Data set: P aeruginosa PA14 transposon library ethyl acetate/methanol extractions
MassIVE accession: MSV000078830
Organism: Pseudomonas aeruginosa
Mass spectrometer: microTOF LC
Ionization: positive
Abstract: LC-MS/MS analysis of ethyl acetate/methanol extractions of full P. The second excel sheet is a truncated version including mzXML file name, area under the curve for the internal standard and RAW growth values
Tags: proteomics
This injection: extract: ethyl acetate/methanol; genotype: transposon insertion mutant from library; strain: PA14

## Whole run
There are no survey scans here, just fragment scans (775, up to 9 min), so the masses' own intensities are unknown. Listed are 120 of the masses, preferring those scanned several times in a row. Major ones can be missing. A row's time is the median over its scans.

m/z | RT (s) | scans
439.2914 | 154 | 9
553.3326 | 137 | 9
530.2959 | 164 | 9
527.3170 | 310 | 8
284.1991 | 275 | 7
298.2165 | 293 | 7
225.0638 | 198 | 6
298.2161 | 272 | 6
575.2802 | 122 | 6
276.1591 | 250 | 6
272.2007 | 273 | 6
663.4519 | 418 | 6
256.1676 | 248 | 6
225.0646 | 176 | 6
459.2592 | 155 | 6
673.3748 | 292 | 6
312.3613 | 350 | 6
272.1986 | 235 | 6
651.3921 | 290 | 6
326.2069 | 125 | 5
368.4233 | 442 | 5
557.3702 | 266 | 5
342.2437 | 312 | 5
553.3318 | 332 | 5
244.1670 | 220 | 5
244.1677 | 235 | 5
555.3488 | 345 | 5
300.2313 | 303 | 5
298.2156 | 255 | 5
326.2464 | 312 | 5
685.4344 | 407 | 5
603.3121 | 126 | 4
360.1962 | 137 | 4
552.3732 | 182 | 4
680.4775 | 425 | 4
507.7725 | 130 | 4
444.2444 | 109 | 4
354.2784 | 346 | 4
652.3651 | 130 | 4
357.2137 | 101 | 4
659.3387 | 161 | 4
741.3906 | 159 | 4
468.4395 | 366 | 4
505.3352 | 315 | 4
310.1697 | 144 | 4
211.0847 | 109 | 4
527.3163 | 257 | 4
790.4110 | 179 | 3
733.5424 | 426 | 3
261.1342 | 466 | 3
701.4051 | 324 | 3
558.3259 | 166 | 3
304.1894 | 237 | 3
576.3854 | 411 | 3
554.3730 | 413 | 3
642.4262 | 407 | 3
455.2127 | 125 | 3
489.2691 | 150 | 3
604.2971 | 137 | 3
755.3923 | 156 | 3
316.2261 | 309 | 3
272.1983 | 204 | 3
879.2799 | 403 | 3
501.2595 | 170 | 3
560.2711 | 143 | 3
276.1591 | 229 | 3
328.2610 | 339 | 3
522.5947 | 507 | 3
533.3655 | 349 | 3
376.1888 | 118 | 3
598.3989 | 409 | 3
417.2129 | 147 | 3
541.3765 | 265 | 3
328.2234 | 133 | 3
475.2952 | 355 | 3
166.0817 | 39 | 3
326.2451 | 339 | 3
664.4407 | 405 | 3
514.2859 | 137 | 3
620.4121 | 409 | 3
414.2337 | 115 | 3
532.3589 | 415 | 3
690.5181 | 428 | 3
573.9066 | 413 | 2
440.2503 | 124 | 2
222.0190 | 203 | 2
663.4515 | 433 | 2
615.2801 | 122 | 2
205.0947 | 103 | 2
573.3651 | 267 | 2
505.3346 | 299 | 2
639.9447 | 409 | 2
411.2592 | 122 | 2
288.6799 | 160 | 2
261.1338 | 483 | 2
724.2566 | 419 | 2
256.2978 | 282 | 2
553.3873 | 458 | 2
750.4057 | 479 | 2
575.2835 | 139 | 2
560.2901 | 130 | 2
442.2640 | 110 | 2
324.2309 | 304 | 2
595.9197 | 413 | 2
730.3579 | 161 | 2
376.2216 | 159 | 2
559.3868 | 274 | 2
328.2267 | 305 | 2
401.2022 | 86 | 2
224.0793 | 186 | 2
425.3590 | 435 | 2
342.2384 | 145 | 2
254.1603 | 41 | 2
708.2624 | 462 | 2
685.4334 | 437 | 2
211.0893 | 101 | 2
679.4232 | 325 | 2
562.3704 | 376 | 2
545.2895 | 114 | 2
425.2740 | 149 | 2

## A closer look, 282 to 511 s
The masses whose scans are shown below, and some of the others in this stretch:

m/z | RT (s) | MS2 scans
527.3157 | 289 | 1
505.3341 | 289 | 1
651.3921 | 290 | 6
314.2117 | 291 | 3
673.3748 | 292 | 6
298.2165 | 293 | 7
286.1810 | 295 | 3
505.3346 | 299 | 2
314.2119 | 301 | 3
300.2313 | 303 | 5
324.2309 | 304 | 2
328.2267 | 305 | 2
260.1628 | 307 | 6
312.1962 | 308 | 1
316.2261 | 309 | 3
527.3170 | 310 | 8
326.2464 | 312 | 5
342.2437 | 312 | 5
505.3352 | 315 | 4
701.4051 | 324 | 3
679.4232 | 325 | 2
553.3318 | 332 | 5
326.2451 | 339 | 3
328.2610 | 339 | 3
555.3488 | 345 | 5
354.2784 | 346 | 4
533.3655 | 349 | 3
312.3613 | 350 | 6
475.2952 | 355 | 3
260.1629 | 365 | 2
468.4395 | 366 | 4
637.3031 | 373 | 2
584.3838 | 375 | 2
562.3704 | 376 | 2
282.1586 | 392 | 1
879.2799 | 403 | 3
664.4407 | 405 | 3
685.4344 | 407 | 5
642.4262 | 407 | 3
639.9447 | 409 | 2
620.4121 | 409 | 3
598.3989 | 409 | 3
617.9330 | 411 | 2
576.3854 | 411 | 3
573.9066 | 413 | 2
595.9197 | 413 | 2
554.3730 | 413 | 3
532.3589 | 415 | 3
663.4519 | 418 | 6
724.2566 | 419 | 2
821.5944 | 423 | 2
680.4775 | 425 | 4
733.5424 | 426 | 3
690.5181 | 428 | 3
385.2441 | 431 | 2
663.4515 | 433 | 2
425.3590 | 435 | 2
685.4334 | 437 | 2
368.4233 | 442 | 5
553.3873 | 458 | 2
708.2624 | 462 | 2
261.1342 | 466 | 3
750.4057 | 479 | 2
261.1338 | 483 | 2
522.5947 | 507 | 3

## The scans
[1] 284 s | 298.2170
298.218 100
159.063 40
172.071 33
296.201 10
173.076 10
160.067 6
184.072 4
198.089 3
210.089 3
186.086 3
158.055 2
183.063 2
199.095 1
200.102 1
Composition C20H28NO+; not identified further. A better scan would help confirm this.

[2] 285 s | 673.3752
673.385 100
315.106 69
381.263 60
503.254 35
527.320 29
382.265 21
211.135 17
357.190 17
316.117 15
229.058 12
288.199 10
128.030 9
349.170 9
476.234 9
[M+Na]+ of C32H58O13; a weak lead is Rha-Rha-C10-C10, CCCCCCCC(CC(=O)O)OC(=O)CC(CCCCCCC)OC1OC(C)C(O)C(O)C1OC1OC(C)C(O)C(O)C1O or something close to it. Estimated probability 0.63. Likely class: Fatty Acyls.
Peaks:
  211.135 C12H19O3+
  503.254 C24H39O11+
  527.320 C26H48NaO9+
  673.385 C32H58NaO13+ precursor

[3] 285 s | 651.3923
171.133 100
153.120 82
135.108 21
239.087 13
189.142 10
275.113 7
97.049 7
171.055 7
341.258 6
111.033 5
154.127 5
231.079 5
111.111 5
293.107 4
Comes out with scan 2, and together they fit one molecule, C32H58O13, as [M+Na]+ there and [M+H]+ here. So this ion is probably C32H59O13+.

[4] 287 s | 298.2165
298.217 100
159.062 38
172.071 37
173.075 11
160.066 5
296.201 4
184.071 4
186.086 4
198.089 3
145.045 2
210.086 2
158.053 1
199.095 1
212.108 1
Composition C20H28NO+; not identified further.

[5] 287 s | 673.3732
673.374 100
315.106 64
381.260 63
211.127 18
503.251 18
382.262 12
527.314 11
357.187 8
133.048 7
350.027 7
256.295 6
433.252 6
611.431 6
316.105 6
[M+Na]+ of C32H58O13; a weak lead is Rha-Rha-C10-C10, CCCCCCCC(CC(=O)O)OC(=O)CC(CCCCCCC)OC1OC(C)C(O)C(O)C1OC1OC(C)C(O)C(O)C1O or something close to it. Estimated probability 0.63. Likely class: Fatty Acyls.
Peaks:
  133.048 C5H9O4+
  433.252 C23H38NaO6+
  527.314 C26H48NaO9+
  673.374 C32H58NaO13+ precursor

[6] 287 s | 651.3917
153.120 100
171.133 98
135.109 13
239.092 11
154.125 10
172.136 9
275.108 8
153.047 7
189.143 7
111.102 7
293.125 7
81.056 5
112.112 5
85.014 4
Elutes with scan 2, and the two masses fit one molecule, C32H58O13, as [M+Na]+ there and [M+H]+ here. That would make the ion C32H59O13+.

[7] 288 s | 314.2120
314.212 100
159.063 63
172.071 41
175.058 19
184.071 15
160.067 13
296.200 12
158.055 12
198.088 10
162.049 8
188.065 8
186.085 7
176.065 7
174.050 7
Tentative composition C20H28NO2+. A better scan would help confirm this. Much of the strong signal is not assigned to this ion.

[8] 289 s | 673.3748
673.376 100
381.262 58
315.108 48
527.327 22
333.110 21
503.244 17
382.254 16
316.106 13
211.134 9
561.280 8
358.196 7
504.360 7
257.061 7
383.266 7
Tentative composition C32H58NaO13+. Estimated probability 0.58.
Ranked candidates for C32H58O13 [M+Na]+:
  Rha-Rha-C10-C10, CCCCCCCC(CC(=O)O)OC(=O)CC(CCCCCCC)OC1OC(C)C(O)C(O)C1OC1OC(C)C(O)C(O)C1O 38%
  CCCCCCCC(CC(=O)O)OC(=O)CC(CCCCCCC)OC1OC(C)C(O)C(OC2OC(C)C(O)C(O)C2O)C1O 6%
  CCCCCC(C)C(CC(=O)O)OC(=O)CC(OC1OC(C)C(O)C(O)C1OC1OC(C)C(O)C(O)C1O)C(C)CCCCC 4%
  none of these 52%
Peaks:
  211.134 C12H19O3+
  527.327 C28H47O9+
  673.376 C32H58NaO13+ precursor

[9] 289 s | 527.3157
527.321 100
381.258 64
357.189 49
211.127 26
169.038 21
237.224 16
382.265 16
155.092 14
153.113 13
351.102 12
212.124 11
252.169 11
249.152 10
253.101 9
Likely Rha-C10-C10, CCCCCCCC(CC(=O)O)OC(=O)CC(CCCCCCC)OC1OC(C)C(O)C(O)C1O or a close isomer (C26H48O9, [M+Na]+). Estimated probability 0.79.
Peaks:
  237.224 C16H29O+
  381.258 C20H38NaO5+
  527.321 C26H48NaO9+ precursor

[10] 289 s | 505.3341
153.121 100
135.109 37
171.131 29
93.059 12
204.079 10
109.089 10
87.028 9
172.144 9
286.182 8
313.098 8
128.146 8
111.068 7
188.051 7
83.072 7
Comes out with scan 9, and together they fit one molecule, C26H48O9, as [M+Na]+ there and [M+H]+ here. The ion is then C26H49O9+.

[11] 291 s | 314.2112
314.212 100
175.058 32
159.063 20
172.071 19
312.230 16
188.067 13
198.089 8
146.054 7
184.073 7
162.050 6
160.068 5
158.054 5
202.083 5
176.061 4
Tentative composition C20H28NO2+. A better scan would help confirm this.

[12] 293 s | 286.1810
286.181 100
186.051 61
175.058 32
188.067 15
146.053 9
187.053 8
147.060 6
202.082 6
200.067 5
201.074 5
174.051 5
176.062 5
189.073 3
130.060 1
Reads as calcium adduct ion (CaC15H29NNa+). Estimated probability 0.79.

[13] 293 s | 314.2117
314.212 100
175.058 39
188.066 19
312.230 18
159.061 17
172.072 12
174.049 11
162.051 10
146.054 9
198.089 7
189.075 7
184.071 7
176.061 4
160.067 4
Tentative composition C20H28NO2+. A better scan would help confirm this. Much of the strong signal is not assigned to this ion.

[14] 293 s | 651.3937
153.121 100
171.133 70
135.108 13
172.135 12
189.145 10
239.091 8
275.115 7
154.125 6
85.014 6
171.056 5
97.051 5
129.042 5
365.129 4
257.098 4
Comes out with scan 2, and together they fit one molecule, C32H58O13, as [M+Na]+ there and [M+H]+ here. The ion is then C32H59O13+.

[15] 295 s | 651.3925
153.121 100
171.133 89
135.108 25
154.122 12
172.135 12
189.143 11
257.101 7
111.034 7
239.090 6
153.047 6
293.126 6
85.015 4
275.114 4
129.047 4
Elutes with scan 2, and together they fit one molecule, C32H58O13, as [M+Na]+ there and [M+H]+ here. The ion is then C32H59O13+.

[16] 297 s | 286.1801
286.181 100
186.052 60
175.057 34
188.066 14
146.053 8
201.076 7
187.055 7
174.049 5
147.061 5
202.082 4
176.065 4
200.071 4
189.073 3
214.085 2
Reads as calcium adduct ion (CaC15H29NNa+). Estimated probability 0.79.

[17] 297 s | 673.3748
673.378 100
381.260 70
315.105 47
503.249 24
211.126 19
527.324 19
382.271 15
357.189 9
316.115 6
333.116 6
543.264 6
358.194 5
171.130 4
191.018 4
[M+Na]+ of C32H58O13; a weak lead is Rha-Rha-C10-C10, CCCCCCCC(CC(=O)O)OC(=O)CC(CCCCCCC)OC1OC(C)C(O)C(O)C1OC1OC(C)C(O)C(O)C1O or something close to it. Estimated probability 0.63. Likely class: Fatty Acyls.

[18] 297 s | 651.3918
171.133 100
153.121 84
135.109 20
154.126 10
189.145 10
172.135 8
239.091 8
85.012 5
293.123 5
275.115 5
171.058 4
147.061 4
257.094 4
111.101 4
This mass peaks at the same time as that of scan 2, and the two masses fit one molecule, C32H58O13, as [M+Na]+ there and [M+H]+ here. That would make the ion C32H59O13+.

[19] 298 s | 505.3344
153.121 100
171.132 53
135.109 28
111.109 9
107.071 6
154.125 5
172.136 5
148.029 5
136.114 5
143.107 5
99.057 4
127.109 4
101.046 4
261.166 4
Tentative composition C26H49O9+. A better scan would help confirm this. Much of the strong signal is not assigned to this ion.

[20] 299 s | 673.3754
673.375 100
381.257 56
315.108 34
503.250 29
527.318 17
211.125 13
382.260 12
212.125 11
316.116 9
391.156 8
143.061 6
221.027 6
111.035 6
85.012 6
Tentative composition C32H58NaO13+. Estimated probability 0.57.
Ranked candidates for C32H58O13 [M+Na]+:
  Rha-Rha-C10-C10, CCCCCCCC(CC(=O)O)OC(=O)CC(CCCCCCC)OC1OC(C)C(O)C(O)C1OC1OC(C)C(O)C(O)C1O 38%
  CCCCCCCC(CC(=O)O)OC(=O)CC(CCCCCCC)OC1OC(C)C(O)C(OC2OC(C)C(O)C(O)C2O)C1O 3%
  none of these 59%
Peaks:
  381.257 C20H38NaO5+
  527.318 C26H48NaO9+
  673.375 C32H58NaO13+ precursor

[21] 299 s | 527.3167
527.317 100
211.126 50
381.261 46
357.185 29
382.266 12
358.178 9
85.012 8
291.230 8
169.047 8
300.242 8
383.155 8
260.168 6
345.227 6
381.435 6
Tentative composition C26H48NaO9+.

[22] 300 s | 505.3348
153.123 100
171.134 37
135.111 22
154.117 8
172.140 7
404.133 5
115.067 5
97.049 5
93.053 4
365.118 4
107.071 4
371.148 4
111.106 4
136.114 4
Composition C26H49O9+; not identified further. A better scan would help confirm this. Much of the strong signal is not assigned to this ion.

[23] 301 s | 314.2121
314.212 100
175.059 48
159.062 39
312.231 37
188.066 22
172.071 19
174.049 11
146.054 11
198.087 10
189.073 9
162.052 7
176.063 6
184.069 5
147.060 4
Tentative composition C20H28NO2+. A better scan would help confirm this. Much of the strong signal is not assigned to this ion.

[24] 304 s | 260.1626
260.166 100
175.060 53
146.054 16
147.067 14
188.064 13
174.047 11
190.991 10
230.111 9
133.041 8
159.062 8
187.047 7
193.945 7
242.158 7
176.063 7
Tentative composition C16H22NO2+. A better scan would help confirm this.

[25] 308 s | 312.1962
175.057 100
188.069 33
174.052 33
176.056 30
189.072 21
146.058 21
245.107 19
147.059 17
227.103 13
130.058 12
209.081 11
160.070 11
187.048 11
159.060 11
Tentative composition C20H26NO2+. A better scan would help confirm this. Much of the strong signal is not assigned to this ion.

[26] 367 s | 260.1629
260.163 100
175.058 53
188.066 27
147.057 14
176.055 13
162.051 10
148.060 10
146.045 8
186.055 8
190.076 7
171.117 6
Tentative composition C16H22NO2+. Much of the strong signal is not assigned to this ion.

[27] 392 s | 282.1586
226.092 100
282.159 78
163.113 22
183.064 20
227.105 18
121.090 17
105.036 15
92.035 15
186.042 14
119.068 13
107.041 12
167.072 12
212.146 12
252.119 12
Tentative composition C17H20N3O+. A better scan would help confirm this. Much of the strong signal is not assigned to this ion.

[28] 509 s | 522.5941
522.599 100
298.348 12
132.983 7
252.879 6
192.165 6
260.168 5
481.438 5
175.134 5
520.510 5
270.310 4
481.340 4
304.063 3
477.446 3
Tentative composition C36H76N+. A better scan would help confirm this.

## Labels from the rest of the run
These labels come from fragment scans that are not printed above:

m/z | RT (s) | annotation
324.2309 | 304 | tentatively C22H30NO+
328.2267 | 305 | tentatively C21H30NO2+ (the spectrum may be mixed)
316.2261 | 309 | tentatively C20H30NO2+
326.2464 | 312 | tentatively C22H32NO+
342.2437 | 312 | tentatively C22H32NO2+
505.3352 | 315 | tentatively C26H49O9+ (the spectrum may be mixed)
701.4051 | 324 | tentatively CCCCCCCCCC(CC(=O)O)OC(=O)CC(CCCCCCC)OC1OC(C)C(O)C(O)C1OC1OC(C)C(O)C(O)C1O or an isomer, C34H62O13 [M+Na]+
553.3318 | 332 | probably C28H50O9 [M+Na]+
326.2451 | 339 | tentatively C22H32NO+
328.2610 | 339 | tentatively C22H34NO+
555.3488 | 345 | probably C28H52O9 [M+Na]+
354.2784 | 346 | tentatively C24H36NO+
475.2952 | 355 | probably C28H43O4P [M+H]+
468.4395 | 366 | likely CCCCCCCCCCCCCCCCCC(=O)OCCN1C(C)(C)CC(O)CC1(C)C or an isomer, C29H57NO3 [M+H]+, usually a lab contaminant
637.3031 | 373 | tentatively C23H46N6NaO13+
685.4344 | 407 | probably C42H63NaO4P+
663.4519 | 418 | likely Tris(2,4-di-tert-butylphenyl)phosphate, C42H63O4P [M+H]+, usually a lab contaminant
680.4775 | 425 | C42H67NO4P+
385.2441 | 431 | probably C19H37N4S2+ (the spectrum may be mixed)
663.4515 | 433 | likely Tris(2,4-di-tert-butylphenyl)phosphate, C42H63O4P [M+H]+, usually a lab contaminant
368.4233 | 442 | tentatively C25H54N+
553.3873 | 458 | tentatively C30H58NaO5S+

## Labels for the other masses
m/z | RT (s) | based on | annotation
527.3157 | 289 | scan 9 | likely Rha-C10-C10 or an isomer, C26H48O9 [M+Na]+
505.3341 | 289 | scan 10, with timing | probably [M+H]+ of the molecule that gives 527.3157 (likely Rha-C10-C10 or an isomer)
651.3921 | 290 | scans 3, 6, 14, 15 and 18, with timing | probably [M+H]+ of the molecule that gives 673.3748 (tentatively Rha-Rha-C10-C10 or an isomer)
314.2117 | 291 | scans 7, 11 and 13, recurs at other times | tentatively C20H28NO2+ (the spectrum may be mixed) (perhaps background, or a peak's tail)
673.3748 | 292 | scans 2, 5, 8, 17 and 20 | tentatively Rha-Rha-C10-C10 or an isomer, C32H58O13 [M+Na]+
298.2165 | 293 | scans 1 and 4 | probably C20H28NO+
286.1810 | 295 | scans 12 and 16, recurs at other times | probably a calcium adduct ion (perhaps background, or a peak's tail)
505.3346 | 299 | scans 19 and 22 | tentatively C26H49O9+ (the spectrum may be mixed)
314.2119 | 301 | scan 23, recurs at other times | tentatively C20H28NO2+ (the spectrum may be mixed) (perhaps background, or a peak's tail)
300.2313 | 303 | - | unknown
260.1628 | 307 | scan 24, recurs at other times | tentatively C16H22NO2+ (perhaps background, or a peak's tail)
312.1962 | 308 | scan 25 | tentatively C20H26NO2+ (the spectrum may be mixed)
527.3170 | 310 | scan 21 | tentatively C26H48NaO9+
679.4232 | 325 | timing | probably [M+H]+ of the molecule that gives 701.4051 (C34H62O13)
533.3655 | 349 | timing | probably [M+H]+ of the molecule that gives 555.3488 (C28H52O9)
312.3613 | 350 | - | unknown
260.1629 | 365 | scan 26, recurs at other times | tentatively C16H22NO2+ (the spectrum may be mixed) (perhaps background, or a peak's tail)
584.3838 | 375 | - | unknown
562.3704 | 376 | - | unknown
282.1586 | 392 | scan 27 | tentatively C17H20N3O+ (the spectrum may be mixed)
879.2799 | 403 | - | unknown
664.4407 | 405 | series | probably a PEG-type polymer or detergent, one of a series with steps of C2H4O
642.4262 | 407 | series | probably a PEG-type polymer or detergent, one of a series with steps of C2H4O
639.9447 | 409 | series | probably a PEG-type polymer or detergent, one of a series with steps of C2H4O
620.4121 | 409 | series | probably a PEG-type polymer or detergent, one of a series with steps of C2H4O
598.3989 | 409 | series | probably a PEG-type polymer or detergent, one of a series with steps of C2H4O
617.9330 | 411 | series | probably a PEG-type polymer or detergent, one of a series with steps of C2H4O
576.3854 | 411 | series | probably a PEG-type polymer or detergent, one of a series with steps of C2H4O
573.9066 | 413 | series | probably a PEG-type polymer or detergent, one of a series with steps of C2H4O
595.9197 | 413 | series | probably a PEG-type polymer or detergent, one of a series with steps of C2H4O
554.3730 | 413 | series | probably a PEG-type polymer or detergent, one of a series with steps of C2H4O
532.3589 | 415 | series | probably a PEG-type polymer or detergent, one of a series with steps of C2H4O
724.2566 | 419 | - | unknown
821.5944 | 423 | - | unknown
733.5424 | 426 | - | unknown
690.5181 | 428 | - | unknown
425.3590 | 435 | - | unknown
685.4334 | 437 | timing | probably [M+Na]+ of the molecule that gives 663.4515 (likely Tris(2,4-di-tert-butylphenyl)phosphate), usually a lab contaminant
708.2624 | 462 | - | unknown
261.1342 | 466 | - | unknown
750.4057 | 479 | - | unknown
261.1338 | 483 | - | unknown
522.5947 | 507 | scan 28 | tentatively C36H76N+

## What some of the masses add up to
- At 289 s, 2 masses probably come from one molecule, likely Rha-C10-C10 or an isomer (C26H48O9): 527.3157 [M+Na]+ and 505.3341 [M+H]+.
- At 292 s, 2 masses probably come from one molecule, tentatively Rha-Rha-C10-C10 or an isomer (C32H58O13): 673.3748 [M+Na]+ and 651.3921 [M+H]+.
- At 324 s, 2 masses probably come from one molecule, tentatively CCCCCCCCCC(CC(=O)O)OC(=O)CC(CCCCCCC)OC1OC(C)C(O)C(O)C1OC1OC(C)C(O)C(O)C1O or an isomer (C34H62O13): 701.4051 [M+Na]+ and 679.4232 [M+H]+.
- At 345 s, 2 masses probably come from one molecule, C28H52O9: 555.3488 [M+Na]+ and 533.3655 [M+H]+.
- At 433 s, 2 masses probably come from one molecule, likely Tris(2,4-di-tert-butylphenyl)phosphate (C42H63O4P), usually a lab contaminant: 663.4515 [M+H]+ and 685.4334 [M+Na]+.